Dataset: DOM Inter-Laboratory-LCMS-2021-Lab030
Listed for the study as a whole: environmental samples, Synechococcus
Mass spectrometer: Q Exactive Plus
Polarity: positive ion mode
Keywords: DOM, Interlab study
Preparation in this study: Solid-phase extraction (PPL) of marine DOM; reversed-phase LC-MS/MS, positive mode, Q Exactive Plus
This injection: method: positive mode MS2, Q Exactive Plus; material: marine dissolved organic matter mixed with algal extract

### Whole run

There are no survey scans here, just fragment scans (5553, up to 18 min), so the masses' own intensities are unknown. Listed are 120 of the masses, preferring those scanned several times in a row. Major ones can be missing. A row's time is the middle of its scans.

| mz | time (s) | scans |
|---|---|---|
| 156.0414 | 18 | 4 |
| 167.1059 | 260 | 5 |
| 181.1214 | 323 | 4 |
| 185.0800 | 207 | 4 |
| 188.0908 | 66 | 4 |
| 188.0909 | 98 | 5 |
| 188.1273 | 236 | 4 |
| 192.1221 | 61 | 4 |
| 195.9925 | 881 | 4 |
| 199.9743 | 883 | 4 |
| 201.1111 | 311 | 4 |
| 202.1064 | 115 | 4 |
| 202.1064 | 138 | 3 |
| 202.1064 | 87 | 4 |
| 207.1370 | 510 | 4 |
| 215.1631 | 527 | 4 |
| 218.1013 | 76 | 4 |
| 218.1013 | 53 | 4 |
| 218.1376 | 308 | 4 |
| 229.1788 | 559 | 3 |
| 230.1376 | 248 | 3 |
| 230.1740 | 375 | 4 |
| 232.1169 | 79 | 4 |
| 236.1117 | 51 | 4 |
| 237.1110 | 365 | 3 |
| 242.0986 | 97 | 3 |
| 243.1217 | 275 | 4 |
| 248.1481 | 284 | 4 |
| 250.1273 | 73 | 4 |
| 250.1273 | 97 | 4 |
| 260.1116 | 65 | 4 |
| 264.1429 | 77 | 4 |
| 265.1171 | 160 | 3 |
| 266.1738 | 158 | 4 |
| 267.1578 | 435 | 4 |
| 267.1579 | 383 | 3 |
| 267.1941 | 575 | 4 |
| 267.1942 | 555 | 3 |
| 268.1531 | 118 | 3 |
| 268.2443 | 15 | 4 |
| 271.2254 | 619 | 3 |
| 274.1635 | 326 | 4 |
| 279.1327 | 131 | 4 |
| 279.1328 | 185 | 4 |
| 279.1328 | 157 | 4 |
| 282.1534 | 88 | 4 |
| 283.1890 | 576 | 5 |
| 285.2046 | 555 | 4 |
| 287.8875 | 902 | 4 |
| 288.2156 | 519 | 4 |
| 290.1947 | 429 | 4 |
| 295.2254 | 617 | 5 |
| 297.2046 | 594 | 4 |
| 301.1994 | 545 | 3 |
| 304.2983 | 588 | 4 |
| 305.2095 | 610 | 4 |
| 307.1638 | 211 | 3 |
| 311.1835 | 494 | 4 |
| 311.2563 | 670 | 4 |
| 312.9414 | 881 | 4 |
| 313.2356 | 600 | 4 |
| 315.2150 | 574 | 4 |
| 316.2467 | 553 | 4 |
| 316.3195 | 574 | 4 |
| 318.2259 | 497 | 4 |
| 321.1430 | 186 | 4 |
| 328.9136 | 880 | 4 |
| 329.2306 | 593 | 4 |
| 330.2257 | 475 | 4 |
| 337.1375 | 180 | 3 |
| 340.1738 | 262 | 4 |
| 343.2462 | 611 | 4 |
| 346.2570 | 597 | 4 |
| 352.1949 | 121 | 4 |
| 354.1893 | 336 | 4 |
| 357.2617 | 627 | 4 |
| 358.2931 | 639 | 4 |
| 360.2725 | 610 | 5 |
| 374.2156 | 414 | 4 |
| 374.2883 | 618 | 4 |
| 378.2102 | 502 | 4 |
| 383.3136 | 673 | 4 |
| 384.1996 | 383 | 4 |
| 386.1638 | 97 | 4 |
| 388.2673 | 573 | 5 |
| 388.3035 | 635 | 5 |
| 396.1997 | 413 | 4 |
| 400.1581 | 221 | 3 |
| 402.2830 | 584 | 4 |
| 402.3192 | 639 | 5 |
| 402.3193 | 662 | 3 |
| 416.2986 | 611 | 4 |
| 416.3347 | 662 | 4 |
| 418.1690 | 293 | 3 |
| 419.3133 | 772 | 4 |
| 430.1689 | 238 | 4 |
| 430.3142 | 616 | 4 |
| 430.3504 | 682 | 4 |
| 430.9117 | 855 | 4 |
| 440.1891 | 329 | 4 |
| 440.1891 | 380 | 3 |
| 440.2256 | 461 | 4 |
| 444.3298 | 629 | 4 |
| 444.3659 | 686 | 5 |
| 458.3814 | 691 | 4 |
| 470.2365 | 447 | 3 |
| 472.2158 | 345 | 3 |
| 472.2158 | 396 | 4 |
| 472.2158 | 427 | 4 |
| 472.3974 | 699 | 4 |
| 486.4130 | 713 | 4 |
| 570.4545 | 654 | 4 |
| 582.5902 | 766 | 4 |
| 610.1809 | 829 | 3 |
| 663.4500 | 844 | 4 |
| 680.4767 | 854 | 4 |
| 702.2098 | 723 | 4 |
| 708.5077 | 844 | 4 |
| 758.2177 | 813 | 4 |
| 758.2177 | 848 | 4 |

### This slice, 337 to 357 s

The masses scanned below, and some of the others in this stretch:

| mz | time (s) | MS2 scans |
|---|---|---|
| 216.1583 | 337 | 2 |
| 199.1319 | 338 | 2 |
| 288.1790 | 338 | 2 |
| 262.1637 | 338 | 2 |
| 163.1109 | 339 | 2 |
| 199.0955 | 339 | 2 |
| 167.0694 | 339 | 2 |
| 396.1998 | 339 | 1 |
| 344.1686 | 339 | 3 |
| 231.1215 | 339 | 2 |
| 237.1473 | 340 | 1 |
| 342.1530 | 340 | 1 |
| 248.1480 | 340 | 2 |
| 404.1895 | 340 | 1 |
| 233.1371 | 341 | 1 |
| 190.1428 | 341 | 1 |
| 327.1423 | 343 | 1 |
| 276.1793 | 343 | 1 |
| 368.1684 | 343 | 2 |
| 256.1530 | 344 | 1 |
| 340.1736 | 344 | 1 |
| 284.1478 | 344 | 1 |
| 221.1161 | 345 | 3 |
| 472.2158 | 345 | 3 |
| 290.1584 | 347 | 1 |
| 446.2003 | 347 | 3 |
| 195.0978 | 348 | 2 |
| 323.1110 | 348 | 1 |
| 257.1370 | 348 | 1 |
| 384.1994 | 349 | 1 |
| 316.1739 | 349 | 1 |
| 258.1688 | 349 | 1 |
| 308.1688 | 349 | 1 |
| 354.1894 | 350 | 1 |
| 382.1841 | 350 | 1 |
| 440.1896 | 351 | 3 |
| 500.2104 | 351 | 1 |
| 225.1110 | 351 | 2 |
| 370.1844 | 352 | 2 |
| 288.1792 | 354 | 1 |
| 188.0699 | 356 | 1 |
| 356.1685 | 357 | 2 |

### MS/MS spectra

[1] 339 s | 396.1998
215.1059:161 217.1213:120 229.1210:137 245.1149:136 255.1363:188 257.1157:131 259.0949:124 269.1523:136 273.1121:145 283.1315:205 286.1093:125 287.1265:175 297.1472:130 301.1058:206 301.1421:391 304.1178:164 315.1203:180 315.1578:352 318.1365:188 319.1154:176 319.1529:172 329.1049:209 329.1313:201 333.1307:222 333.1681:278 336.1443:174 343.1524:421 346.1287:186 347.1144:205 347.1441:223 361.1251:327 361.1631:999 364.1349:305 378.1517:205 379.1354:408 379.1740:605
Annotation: C20H30NO7+; most likely C20H26O7 as [M+NH4]+. No structure assigned.
Peaks: m/z 215.1059 C14H15O2+ (loss of C6H15NO5) | m/z 217.1213 C14H17O2+ (loss of C6H13NO5) | m/z 229.1210 C15H17O2+ (loss of C5H13NO5) | m/z 245.1149 C15H17O3+ (loss of C5H13NO4) | m/z 255.1363 C17H19O2+ | m/z 269.1523 C18H21O2+ | m/z 283.1315 C18H19O3+ | m/z 287.1265 C17H19O4+ | m/z 297.1472 C19H21O3+ | m/z 301.1058 C17H17O5+ | m/z 301.1421 C18H21O4+ | m/z 315.1203 C18H19O5+ | m/z 315.1578 C19H23O4+ | m/z 319.1154 C17H19O6+ | m/z 319.1529 C18H23O5+ (loss of C2H7NO2) | m/z 333.1307 C18H21O6+ | m/z 333.1681 C19H25O5+ (loss of CH5NO2) | m/z 343.1524 C20H23O5+ (loss of 2 H2O + NH3) | m/z 361.1631 C20H25O6+ (loss of H2O + NH3) | m/z 379.1740 C20H27O7+ (loss of NH3)

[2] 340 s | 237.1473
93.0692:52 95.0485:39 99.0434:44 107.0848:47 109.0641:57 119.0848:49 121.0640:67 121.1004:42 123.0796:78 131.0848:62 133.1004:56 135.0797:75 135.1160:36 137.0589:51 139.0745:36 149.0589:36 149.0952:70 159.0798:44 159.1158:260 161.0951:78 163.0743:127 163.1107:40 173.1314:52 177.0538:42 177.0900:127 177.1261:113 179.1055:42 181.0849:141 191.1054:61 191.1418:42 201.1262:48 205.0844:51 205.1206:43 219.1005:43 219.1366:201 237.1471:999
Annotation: C14H21O3+; most likely C14H20O3 as [M+H]+. No structure assigned.
Peaks: m/z 93.0692 C7H9+ (loss of C7H12O3) | m/z 95.0485 C6H7O+ (loss of C8H14O2) | m/z 99.0434 C5H7O2+ (loss of C9H14O) | m/z 107.0848 C8H11+ (loss of C6H10O3) | m/z 109.0641 C7H9O+ (loss of C7H12O2) | m/z 119.0848 C9H11+ (loss of C5H10O3) | m/z 121.0640 C8H9O+ (loss of C6H12O2) | m/z 121.1004 C9H13+ (loss of C5H8O3) | m/z 123.0796 C8H11O+ (loss of C6H10O2) | m/z 131.0848 C10H11+ (loss of C4H10O3) | m/z 133.1004 C10H13+ (loss of C4H8O3) | m/z 135.0797 C9H11O+ (loss of C5H10O2) | m/z 135.1160 C10H15+ (loss of C4H6O3) | m/z 137.0589 C8H9O2+ (loss of C6H12O) | m/z 139.0745 C8H11O2+ (loss of C6H10O) | m/z 149.0589 C9H9O2+ (loss of C5H12O) | m/z 149.0952 C10H13O+ (loss of C4H8O2) | m/z 159.0798 C11H11O+ | m/z 159.1158 C12H15+ (loss of C2H6O3) | m/z 161.0951 C11H13O+ (loss of C3H8O2) | m/z 163.0743 C10H11O2+ (loss of C4H10O) | m/z 163.1107 C11H15O+ (loss of C3H6O2) | m/z 173.1314 C13H17+ (loss of CH2O2 + H2O) | m/z 177.0900 C11H13O2+ (loss of C3H8O) | m/z 177.1261 C12H17O+ (loss of C2H4O2) | m/z 179.1055 C11H15O2+ (loss of C3H6O) | m/z 181.0849 C10H13O3+ (loss of C4H8) | m/z 191.1054 C12H15O2+ (loss of C2H6O) | m/z 191.1418 C13H19O+ (loss of CH2O2) | m/z 201.1262 C14H17O+ (loss of 2 H2O) | m/z 205.1206 C13H17O2+ (loss of CH4O) | m/z 219.1366 C14H19O2+ (loss of H2O) | m/z 237.1471 precursor

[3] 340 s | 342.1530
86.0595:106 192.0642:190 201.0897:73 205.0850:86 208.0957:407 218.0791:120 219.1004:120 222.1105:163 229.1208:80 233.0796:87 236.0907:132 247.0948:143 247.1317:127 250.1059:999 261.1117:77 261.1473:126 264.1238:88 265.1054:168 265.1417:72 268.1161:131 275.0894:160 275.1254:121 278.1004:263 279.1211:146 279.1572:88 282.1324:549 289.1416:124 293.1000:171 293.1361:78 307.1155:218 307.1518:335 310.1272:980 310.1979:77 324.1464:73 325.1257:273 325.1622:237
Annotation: Composition C16H24NO7+; not identified further.
Peaks: m/z 86.0595 C4H8NO+ | m/z 192.0642 C10H10NO3+ (loss of C6H14O4) | m/z 201.0897 C13H13O2+ | m/z 205.0850 C12H13O3+ (loss of C4H11NO4) | m/z 208.0957 C11H14NO3+ (loss of C5H10O4) | m/z 219.1004 C13H15O3+ (loss of C3H9NO4) | m/z 222.1105 C12H16NO3+ (loss of C4H8O4) | m/z 229.1208 C15H17O2+ | m/z 233.0796 C13H13O4+ | m/z 236.0907 C12H14NO4+ (loss of C4H10O3) | m/z 247.0948 C14H15O4+ | m/z 247.1317 C15H19O3+ (loss of CH5NO4) | m/z 250.1059 C13H16NO4+ (loss of C3H8O3) | m/z 261.1117 C15H17O4+ | m/z 265.1054 C14H17O5+ (loss of C2H7NO2) | m/z 265.1417 C15H21O4+ (loss of CH3NO3) | m/z 268.1161 C13H18NO5+ (loss of C3H6O2) | m/z 275.0894 C15H15O5+ | m/z 278.1004 C14H16NO5+ | m/z 279.1211 C15H19O5+ (loss of CH5NO2) | m/z 282.1324 C14H20NO5+ (loss of C2H4O2) | m/z 293.1000 C15H17O6+ | m/z 307.1155 C16H19O6+ (loss of H2O + NH3) | m/z 310.1272 C15H20NO6+ (loss of CH4O) | m/z 325.1257 C16H21O7+ (loss of NH3)

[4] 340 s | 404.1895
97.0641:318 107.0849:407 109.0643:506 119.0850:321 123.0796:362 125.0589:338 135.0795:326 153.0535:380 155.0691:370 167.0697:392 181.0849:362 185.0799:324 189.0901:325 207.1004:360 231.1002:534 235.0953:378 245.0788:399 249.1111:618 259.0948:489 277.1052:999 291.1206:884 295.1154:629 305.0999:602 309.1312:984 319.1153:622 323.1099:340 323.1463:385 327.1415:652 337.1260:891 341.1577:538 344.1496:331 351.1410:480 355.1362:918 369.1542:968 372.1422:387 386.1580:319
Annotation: C18H30NO9+; most likely C18H26O9 as [M+NH4]+. No structure assigned.
Peaks: m/z 97.0641 C6H9O+ | m/z 107.0849 C8H11+ | m/z 109.0643 C7H9O+ | m/z 119.0850 C9H11+ | m/z 123.0796 C8H11O+ | m/z 125.0589 C7H9O2+ | m/z 135.0795 C9H11O+ | m/z 153.0535 C8H9O3+ | m/z 155.0691 C8H11O3+ | m/z 167.0697 C9H11O3+ | m/z 181.0849 C10H13O3+ | m/z 185.0799 C9H13O4+ | m/z 189.0901 C12H13O2+ | m/z 207.1004 C12H15O3+ (loss of C6H15NO6) | m/z 259.0948 C15H15O4+ | m/z 277.1052 C15H17O5+ | m/z 291.1206 C16H19O5+ | m/z 295.1154 C15H19O6+ | m/z 305.0999 C16H17O6+ | m/z 309.1312 C16H21O6+ | m/z 319.1153 C17H19O6+ | m/z 323.1099 C16H19O7+ | m/z 323.1463 C17H23O6+ | m/z 327.1415 C16H23O7+ (loss of C2H7NO2) | m/z 337.1260 C17H21O7+ | m/z 341.1577 C17H25O7+ (loss of CH5NO2) | m/z 351.1410 C18H23O7+ (loss of 2 H2O + NH3) | m/z 355.1362 C17H23O8+

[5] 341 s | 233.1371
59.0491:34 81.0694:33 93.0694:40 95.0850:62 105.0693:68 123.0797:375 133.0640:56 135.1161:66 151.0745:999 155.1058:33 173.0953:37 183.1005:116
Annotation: C11H21O5+; most likely C11H20O5 as [M+H]+. No structure assigned.
Peaks: m/z 93.0694 C7H9+ | m/z 95.0850 C7H11+ (loss of C4H10O5) | m/z 105.0693 C8H9+ | m/z 123.0797 C8H11O+ | m/z 133.0640 C9H9O+ | m/z 135.1161 C10H15+ | m/z 151.0745 C9H11O2+ | m/z 183.1005 C10H15O3+

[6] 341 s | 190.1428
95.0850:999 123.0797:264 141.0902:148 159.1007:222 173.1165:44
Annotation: Composition C9H20NO3+; not identified further.
Peaks: m/z 95.0850 C7H11+ | m/z 123.0797 C8H11O+ | m/z 141.0902 C8H13O2+ | m/z 159.1007 C8H15O3+ (loss of CH5N) | m/z 173.1165 C9H17O3+ (loss of NH3)

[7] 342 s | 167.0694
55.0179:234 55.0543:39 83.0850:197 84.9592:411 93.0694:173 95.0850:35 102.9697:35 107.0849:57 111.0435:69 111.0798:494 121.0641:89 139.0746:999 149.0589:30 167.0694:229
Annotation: Composition C9H11O3+; not identified further.
Peaks: m/z 55.0179 C3H3O+ (loss of C6H8O2) | m/z 83.0850 C6H11+ (loss of C3O3) | m/z 93.0694 C7H9+ (loss of C2H2O3) | m/z 111.0435 C6H7O2+ (loss of C3H4O) | m/z 111.0798 C7H11O+ (loss of C2O2) | m/z 121.0641 C8H9O+ (loss of CH2O2) | m/z 139.0746 C8H11O2+ (loss of CO) | m/z 167.0694 precursor

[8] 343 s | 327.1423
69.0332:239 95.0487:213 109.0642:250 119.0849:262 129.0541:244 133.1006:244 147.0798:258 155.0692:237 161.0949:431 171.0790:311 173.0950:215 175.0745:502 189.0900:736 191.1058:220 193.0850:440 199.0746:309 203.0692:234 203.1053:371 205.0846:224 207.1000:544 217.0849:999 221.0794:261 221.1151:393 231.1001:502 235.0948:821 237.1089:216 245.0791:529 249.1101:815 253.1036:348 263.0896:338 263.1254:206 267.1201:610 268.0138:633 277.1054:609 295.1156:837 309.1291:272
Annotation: Composition C16H23O7+; not identified further.
Peaks: m/z 69.0332 C4H5O+ | m/z 95.0487 C6H7O+ | m/z 109.0642 C7H9O+ | m/z 119.0849 C9H11+ | m/z 129.0541 C6H9O3+ (loss of C10H14O4) | m/z 133.1006 C10H13+ (loss of C6H10O7) | m/z 147.0798 C10H11O+ (loss of C6H12O6) | m/z 155.0692 C8H11O3+ (loss of C8H12O4) | m/z 161.0949 C11H13O+ (loss of C5H10O6) | m/z 171.0790 C12H11O+ | m/z 173.0950 C12H13O+ (loss of C4H10O6) | m/z 175.0745 C11H11O2+ (loss of C5H12O5) | m/z 189.0900 C12H13O2+ (loss of C4H10O5) | m/z 191.1058 C12H15O2+ (loss of C4H8O5) | m/z 193.0850 C11H13O3+ (loss of C5H10O4) | m/z 199.0746 C13H11O2+ | m/z 203.1053 C13H15O2+ (loss of C3H8O5) | m/z 205.0846 C12H13O3+ (loss of C4H10O4) | m/z 207.1000 C12H15O3+ (loss of C4H8O4) | m/z 217.0849 C13H13O3+ | m/z 221.0794 C12H13O4+ (loss of C4H10O3) | m/z 231.1001 C14H15O3+ | m/z 235.0948 C13H15O4+ (loss of C3H8O3) | m/z 245.0791 C14H13O4+ | m/z 249.1101 C14H17O4+ (loss of C2H6O3) | m/z 263.0896 C14H15O5+ | m/z 277.1054 C15H17O5+ | m/z 295.1156 C15H19O6+ (loss of CH4O)

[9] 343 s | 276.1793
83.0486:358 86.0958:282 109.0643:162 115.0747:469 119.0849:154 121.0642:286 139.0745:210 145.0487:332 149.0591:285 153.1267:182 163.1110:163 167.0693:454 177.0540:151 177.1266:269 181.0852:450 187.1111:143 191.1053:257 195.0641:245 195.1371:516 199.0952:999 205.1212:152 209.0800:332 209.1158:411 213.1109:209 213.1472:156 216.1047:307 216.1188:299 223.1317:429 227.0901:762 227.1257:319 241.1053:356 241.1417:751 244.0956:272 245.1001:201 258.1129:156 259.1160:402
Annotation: Composition C13H26NO5+; not identified further.
Peaks: m/z 83.0486 C5H7O+ (loss of C8H19NO4) | m/z 109.0643 C7H9O+ | m/z 115.0747 C6H11O2+ (loss of C7H15NO3) | m/z 119.0849 C9H11+ | m/z 121.0642 C8H9O+ | m/z 139.0745 C8H11O2+ | m/z 145.0487 C6H9O4+ (loss of C7H17NO) | m/z 149.0591 C9H9O2+ | m/z 153.1267 C10H17O+ (loss of C3H9NO4) | m/z 163.1110 C11H15O+ | m/z 177.1266 C12H17O+ | m/z 181.0852 C10H13O3+ | m/z 187.1111 C13H15O+ | m/z 191.1053 C12H15O2+ | m/z 195.1371 C12H19O2+ | m/z 199.0952 C10H15O4+ | m/z 205.1212 C13H17O2+ | m/z 209.1158 C12H17O3+ | m/z 213.1109 C11H17O4+ | m/z 213.1472 C12H21O3+ (loss of CH5NO2) | m/z 223.1317 C13H19O3+ (loss of 2 H2O + NH3) | m/z 227.1257 C12H19O4+ | m/z 241.1417 C13H21O4+ (loss of H2O + NH3)

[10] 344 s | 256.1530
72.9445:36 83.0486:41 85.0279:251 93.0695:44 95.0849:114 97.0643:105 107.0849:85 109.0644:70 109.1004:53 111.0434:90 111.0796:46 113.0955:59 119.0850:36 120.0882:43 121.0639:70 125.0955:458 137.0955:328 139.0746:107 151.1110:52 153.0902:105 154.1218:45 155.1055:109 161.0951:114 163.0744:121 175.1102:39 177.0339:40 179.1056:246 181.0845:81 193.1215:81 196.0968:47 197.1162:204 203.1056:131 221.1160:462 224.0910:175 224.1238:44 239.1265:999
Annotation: Composition C13H22NO4+; not identified further.
Peaks: m/z 83.0486 C5H7O+ (loss of C8H15NO3) | m/z 85.0279 C4H5O2+ (loss of C9H17NO2) | m/z 93.0695 C7H9+ (loss of C6H13NO4) | m/z 95.0849 C7H11+ (loss of C6H11NO4) | m/z 97.0643 C6H9O+ (loss of C7H13NO3) | m/z 107.0849 C8H11+ (loss of C5H11NO4) | m/z 109.0644 C7H9O+ (loss of C6H13NO3) | m/z 109.1004 C8H13+ (loss of C5H9NO4) | m/z 111.0434 C6H7O2+ (loss of C7H15NO2) | m/z 111.0796 C7H11O+ (loss of C6H11NO3) | m/z 113.0955 C7H13O+ (loss of C6H9NO3) | m/z 121.0639 C8H9O+ (loss of C5H13NO3) | m/z 125.0955 C8H13O+ (loss of C5H9NO3) | m/z 137.0955 C9H13O+ (loss of C4H9NO3) | m/z 139.0746 C8H11O2+ (loss of C5H11NO2) | m/z 151.1110 C10H15O+ (loss of C3H7NO3) | m/z 153.0902 C9H13O2+ (loss of C4H9NO2) | m/z 154.1218 C9H16NO+ (loss of C4H6O3) | m/z 155.1055 C9H15O2+ (loss of C4H7NO2) | m/z 161.0951 C11H13O+ | m/z 163.0744 C10H11O2+ | m/z 179.1056 C11H15O2+ (loss of C2H7NO2) | m/z 181.0845 C10H13O3+ (loss of C3H9NO) | m/z 193.1215 C12H17O2+ (loss of CH5NO2) | m/z 197.1162 C11H17O3+ (loss of C2H5NO) | m/z 203.1056 C13H15O2+ (loss of 2 H2O + NH3) | m/z 221.1160 C13H17O3+ (loss of H2O + NH3) | m/z 239.1265 C13H19O4+ (loss of NH3)

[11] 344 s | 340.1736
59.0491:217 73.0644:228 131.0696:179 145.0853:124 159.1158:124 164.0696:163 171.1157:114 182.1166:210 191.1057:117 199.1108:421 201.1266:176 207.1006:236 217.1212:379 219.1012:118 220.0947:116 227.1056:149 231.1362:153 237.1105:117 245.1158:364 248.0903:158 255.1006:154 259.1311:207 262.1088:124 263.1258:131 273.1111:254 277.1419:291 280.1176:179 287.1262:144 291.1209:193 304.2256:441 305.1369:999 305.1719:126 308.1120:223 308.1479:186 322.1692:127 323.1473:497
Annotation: Composition C17H26NO6+; not identified further.
Peaks: m/z 59.0491 C3H7O+ | m/z 73.0644 C4H9O+ | m/z 131.0696 C6H11O3+ | m/z 145.0853 C7H13O3+ (loss of C10H13NO3) | m/z 159.1158 C12H15+ (loss of C5H11NO6) | m/z 164.0696 C9H10NO2+ (loss of C8H16O4) | m/z 171.1157 C13H15+ (loss of C4H11NO6) | m/z 182.1166 C10H16NO2+ (loss of C7H10O4) | m/z 191.1057 C12H15O2+ (loss of C5H11NO4) | m/z 199.1108 C14H15O+ | m/z 201.1266 C14H17O+ (loss of C3H9NO5) | m/z 207.1006 C12H15O3+ (loss of C5H11NO3) | m/z 217.1212 C14H17O2+ (loss of C3H9NO4) | m/z 219.1012 C13H15O3+ (loss of C4H11NO3) | m/z 220.0947 C12H14NO3+ (loss of C5H12O3) | m/z 227.1056 C15H15O2+ | m/z 231.1362 C15H19O2+ (loss of C2H7NO4) | m/z 237.1105 C13H17O4+ (loss of C4H9NO2) | m/z 245.1158 C15H17O3+ | m/z 255.1006 C16H15O3+ | m/z 259.1311 C16H19O3+ | m/z 263.1258 C15H19O4+ (loss of C2H7NO2) | m/z 273.1111 C16H17O4+ | m/z 277.1419 C16H21O4+ (loss of CH5NO2) | m/z 287.1262 C17H19O4+ (loss of 2 H2O + NH3) | m/z 291.1209 C16H19O5+ | m/z 305.1369 C17H21O5+ (loss of H2O + NH3) | m/z 308.1479 C16H22NO5+ (loss of CH4O) | m/z 323.1473 C17H23O6+ (loss of NH3)

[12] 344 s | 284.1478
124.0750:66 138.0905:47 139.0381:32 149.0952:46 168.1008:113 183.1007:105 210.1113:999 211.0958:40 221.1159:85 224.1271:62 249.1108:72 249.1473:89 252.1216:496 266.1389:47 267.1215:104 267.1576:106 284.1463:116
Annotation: Composition C14H22NO5+; not identified further.
Peaks: m/z 124.0750 C7H10NO+ (loss of C7H12O4) | m/z 138.0905 C8H12NO+ (loss of C6H10O4) | m/z 149.0952 C10H13O+ (loss of C4H9NO4) | m/z 168.1008 C9H14NO2+ (loss of C5H8O3) | m/z 183.1007 C10H15O3+ (loss of C4H7NO2) | m/z 210.1113 C11H16NO3+ (loss of C3H6O2) | m/z 211.0958 C11H15O4+ (loss of C3H7NO) | m/z 221.1159 C13H17O3+ (loss of CH5NO2) | m/z 224.1271 C12H18NO3+ (loss of C2H4O2) | m/z 249.1108 C14H17O4+ (loss of H2O + NH3) | m/z 252.1216 C13H18NO4+ (loss of CH4O) | m/z 267.1215 C14H19O5+ (loss of NH3) | m/z 284.1463 precursor

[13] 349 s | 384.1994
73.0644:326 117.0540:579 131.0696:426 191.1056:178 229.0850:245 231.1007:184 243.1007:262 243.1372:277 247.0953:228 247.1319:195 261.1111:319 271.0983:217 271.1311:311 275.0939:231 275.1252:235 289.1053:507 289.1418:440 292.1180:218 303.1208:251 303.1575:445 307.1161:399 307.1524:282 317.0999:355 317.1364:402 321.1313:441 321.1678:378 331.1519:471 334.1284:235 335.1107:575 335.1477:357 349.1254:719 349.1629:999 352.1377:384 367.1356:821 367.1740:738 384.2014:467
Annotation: C19H30NO7+; most likely C19H26O7 as [M+NH4]+. No structure assigned.
Peaks: m/z 73.0644 C4H9O+ | m/z 117.0540 C5H9O3+ | m/z 131.0696 C6H11O3+ | m/z 191.1056 C12H15O2+ (loss of C7H15NO5) | m/z 243.1372 C16H19O2+ | m/z 247.1319 C15H19O3+ (loss of C4H11NO4) | m/z 271.1311 C17H19O3+ | m/z 289.1053 C16H17O5+ | m/z 289.1418 C17H21O4+ | m/z 303.1208 C17H19O5+ | m/z 303.1575 C18H23O4+ | m/z 307.1161 C16H19O6+ | m/z 307.1524 C17H23O5+ (loss of C2H7NO2) | m/z 317.1364 C18H21O5+ | m/z 321.1313 C17H21O6+ | m/z 321.1678 C18H25O5+ (loss of CH5NO2) | m/z 331.1519 C19H23O5+ (loss of 2 H2O + NH3) | m/z 335.1477 C18H23O6+ | m/z 349.1629 C19H25O6+ (loss of H2O + NH3) | m/z 367.1740 C19H27O7+ (loss of NH3) | m/z 384.2014 precursor

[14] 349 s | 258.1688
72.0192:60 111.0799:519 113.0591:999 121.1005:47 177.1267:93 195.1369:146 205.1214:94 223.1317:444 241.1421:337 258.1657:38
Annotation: Composition C13H24NO4+; not identified further. Class: Lactones.
Peaks: m/z 111.0799 C7H11O+ (loss of C6H13NO3) | m/z 113.0591 C6H9O2+ (loss of C7H15NO2) | m/z 121.1005 C9H13+ (loss of C4H11NO4) | m/z 177.1267 C12H17O+ | m/z 195.1369 C12H19O2+ (loss of CH5NO2) | m/z 205.1214 C13H17O2+ (loss of 2 H2O + NH3) | m/z 223.1317 C13H19O3+ (loss of H2O + NH3) | m/z 241.1421 C13H21O4+ (loss of NH3) | m/z 258.1657 precursor

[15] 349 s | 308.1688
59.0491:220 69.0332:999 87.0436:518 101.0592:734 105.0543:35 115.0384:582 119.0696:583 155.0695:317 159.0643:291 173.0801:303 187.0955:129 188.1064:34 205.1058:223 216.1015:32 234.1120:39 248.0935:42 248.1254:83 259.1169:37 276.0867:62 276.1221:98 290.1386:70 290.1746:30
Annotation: C13H26NO7+; most likely C13H22O7 as [M+NH4]+. No structure assigned.
Peaks: m/z 59.0491 C3H7O+ | m/z 69.0332 C4H5O+ | m/z 87.0436 C4H7O2+ | m/z 101.0592 C5H9O2+ | m/z 115.0384 C5H7O3+ (loss of C8H19NO4) | m/z 119.0696 C5H11O3+ (loss of C8H15NO4) | m/z 155.0695 C8H11O3+ | m/z 159.0643 C7H11O4+ (loss of C6H15NO3) | m/z 173.0801 C8H13O4+ (loss of C5H13NO3) | m/z 187.0955 C9H15O4+ (loss of C4H11NO3) | m/z 205.1058 C9H17O5+ (loss of C4H9NO2)
Structure candidates for C13H22O7 [M+NH4]+, most likely first: COC(=O)CC(C)OC(=O)CC(C)OC(=O)CC(C)O 46% | not listed 54%

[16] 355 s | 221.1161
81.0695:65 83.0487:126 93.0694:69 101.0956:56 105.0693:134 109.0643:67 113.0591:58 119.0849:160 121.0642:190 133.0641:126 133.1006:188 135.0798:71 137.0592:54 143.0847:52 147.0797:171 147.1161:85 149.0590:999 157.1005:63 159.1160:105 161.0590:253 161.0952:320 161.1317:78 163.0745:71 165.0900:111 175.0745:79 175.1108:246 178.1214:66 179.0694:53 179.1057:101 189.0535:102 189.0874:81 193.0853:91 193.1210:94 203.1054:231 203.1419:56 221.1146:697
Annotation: Composition C13H17O3+; not identified further.
Peaks: m/z 81.0695 C6H9+ (loss of C7H8O3) | m/z 83.0487 C5H7O+ (loss of C8H10O2) | m/z 93.0694 C7H9+ (loss of C6H8O3) | m/z 101.0956 C6H13O+ (loss of C7H4O2) | m/z 105.0693 C8H9+ (loss of C5H8O3) | m/z 109.0643 C7H9O+ (loss of C6H8O2) | m/z 113.0591 C6H9O2+ (loss of C7H8O) | m/z 119.0849 C9H11+ (loss of C4H6O3) | m/z 121.0642 C8H9O+ (loss of C5H8O2) | m/z 133.0641 C9H9O+ (loss of C4H8O2) | m/z 133.1006 C10H13+ (loss of C3H4O3) | m/z 135.0798 C9H11O+ (loss of C4H6O2) | m/z 137.0592 C8H9O2+ (loss of C5H8O) | m/z 143.0847 C11H11+ (loss of C2H6O3) | m/z 147.0797 C10H11O+ (loss of C3H6O2) | m/z 147.1161 C11H15+ (loss of C2H2O3) | m/z 149.0590 C9H9O2+ (loss of C4H8O) | m/z 157.1005 C12H13+ (loss of CH2O2 + H2O) | m/z 159.1160 C12H15+ (loss of CH2O3) | m/z 161.0590 C10H9O2+ (loss of C3H8O) | m/z 161.0952 C11H13O+ (loss of C2H4O2) | m/z 163.0745 C10H11O2+ (loss of C3H6O) | m/z 165.0900 C10H13O2+ (loss of C3H4O) | m/z 175.0745 C11H11O2+ (loss of C2H6O) | m/z 175.1108 C12H15O+ (loss of CH2O2) | m/z 179.0694 C10H11O3+ (loss of C3H6) | m/z 179.1057 C11H15O2+ (loss of C2H2O) | m/z 193.0853 C11H13O3+ (loss of C2H4) | m/z 193.1210 C12H17O2+ (loss of CO) | m/z 203.1054 C13H15O2+ (loss of H2O) | m/z 221.1146 precursor

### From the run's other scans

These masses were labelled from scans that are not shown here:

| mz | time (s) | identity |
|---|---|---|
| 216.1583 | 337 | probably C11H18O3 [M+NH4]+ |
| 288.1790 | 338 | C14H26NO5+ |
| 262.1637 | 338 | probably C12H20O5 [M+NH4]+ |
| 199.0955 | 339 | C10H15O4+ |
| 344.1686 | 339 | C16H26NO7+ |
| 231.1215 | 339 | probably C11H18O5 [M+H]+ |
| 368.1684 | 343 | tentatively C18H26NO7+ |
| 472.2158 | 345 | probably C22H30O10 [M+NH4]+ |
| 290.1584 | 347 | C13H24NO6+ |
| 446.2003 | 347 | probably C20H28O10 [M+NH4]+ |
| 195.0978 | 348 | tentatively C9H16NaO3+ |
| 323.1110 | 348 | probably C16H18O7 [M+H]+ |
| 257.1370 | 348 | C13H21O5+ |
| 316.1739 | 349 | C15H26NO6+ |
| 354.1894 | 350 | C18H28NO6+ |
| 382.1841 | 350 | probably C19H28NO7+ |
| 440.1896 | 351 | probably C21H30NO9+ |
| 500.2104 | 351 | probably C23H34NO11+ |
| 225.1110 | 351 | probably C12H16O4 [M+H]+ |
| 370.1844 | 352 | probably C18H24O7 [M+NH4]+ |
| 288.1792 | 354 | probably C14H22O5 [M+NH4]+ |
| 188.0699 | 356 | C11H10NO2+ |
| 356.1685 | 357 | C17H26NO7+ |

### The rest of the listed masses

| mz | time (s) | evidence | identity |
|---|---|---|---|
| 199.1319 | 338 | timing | probably [M+H]+ of the molecule that gives 216.1583 (C11H18O3) |
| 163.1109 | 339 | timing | probably [M+H-2H2O]+ of the molecule that gives 216.1583 (C11H18O3) |
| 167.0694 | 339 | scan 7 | C9H11O3+ |
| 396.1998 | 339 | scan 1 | probably C20H26O7 [M+NH4]+ |
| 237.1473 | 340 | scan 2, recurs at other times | probably C14H20O3 [M+H]+ (perhaps background, or a peak's tail) |
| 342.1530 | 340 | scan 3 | C16H24NO7+ |
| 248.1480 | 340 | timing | probably [M+NH4]+ of the molecule that gives 231.1215 (C11H18O5) |
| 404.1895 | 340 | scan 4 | probably C18H26O9 [M+NH4]+ |
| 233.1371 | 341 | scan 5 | probably C11H20O5 [M+H]+ |
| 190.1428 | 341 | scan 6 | C9H20NO3+ |
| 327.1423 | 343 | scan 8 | C16H23O7+ |
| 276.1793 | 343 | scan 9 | C13H26NO5+ |
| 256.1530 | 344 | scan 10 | C13H22NO4+ |
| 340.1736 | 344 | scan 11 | C17H26NO6+ |
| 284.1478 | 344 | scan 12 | C14H22NO5+ |
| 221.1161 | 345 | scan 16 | C13H17O3+ |
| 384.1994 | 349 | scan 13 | probably C19H26O7 [M+NH4]+ |
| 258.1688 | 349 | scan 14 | C13H24NO4+ |
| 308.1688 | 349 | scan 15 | probably C13H22O7 [M+NH4]+ |

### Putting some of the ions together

- At 337 s, 3 masses probably come from one molecule, C11H18O3: 216.1583 [M+NH4]+, 199.1319 [M+H]+ and 163.1109 [M+H-2H2O]+.
- At 339 s, 2 masses probably come from one molecule, C11H18O5: 231.1215 [M+H]+ and 248.1480 [M+NH4]+.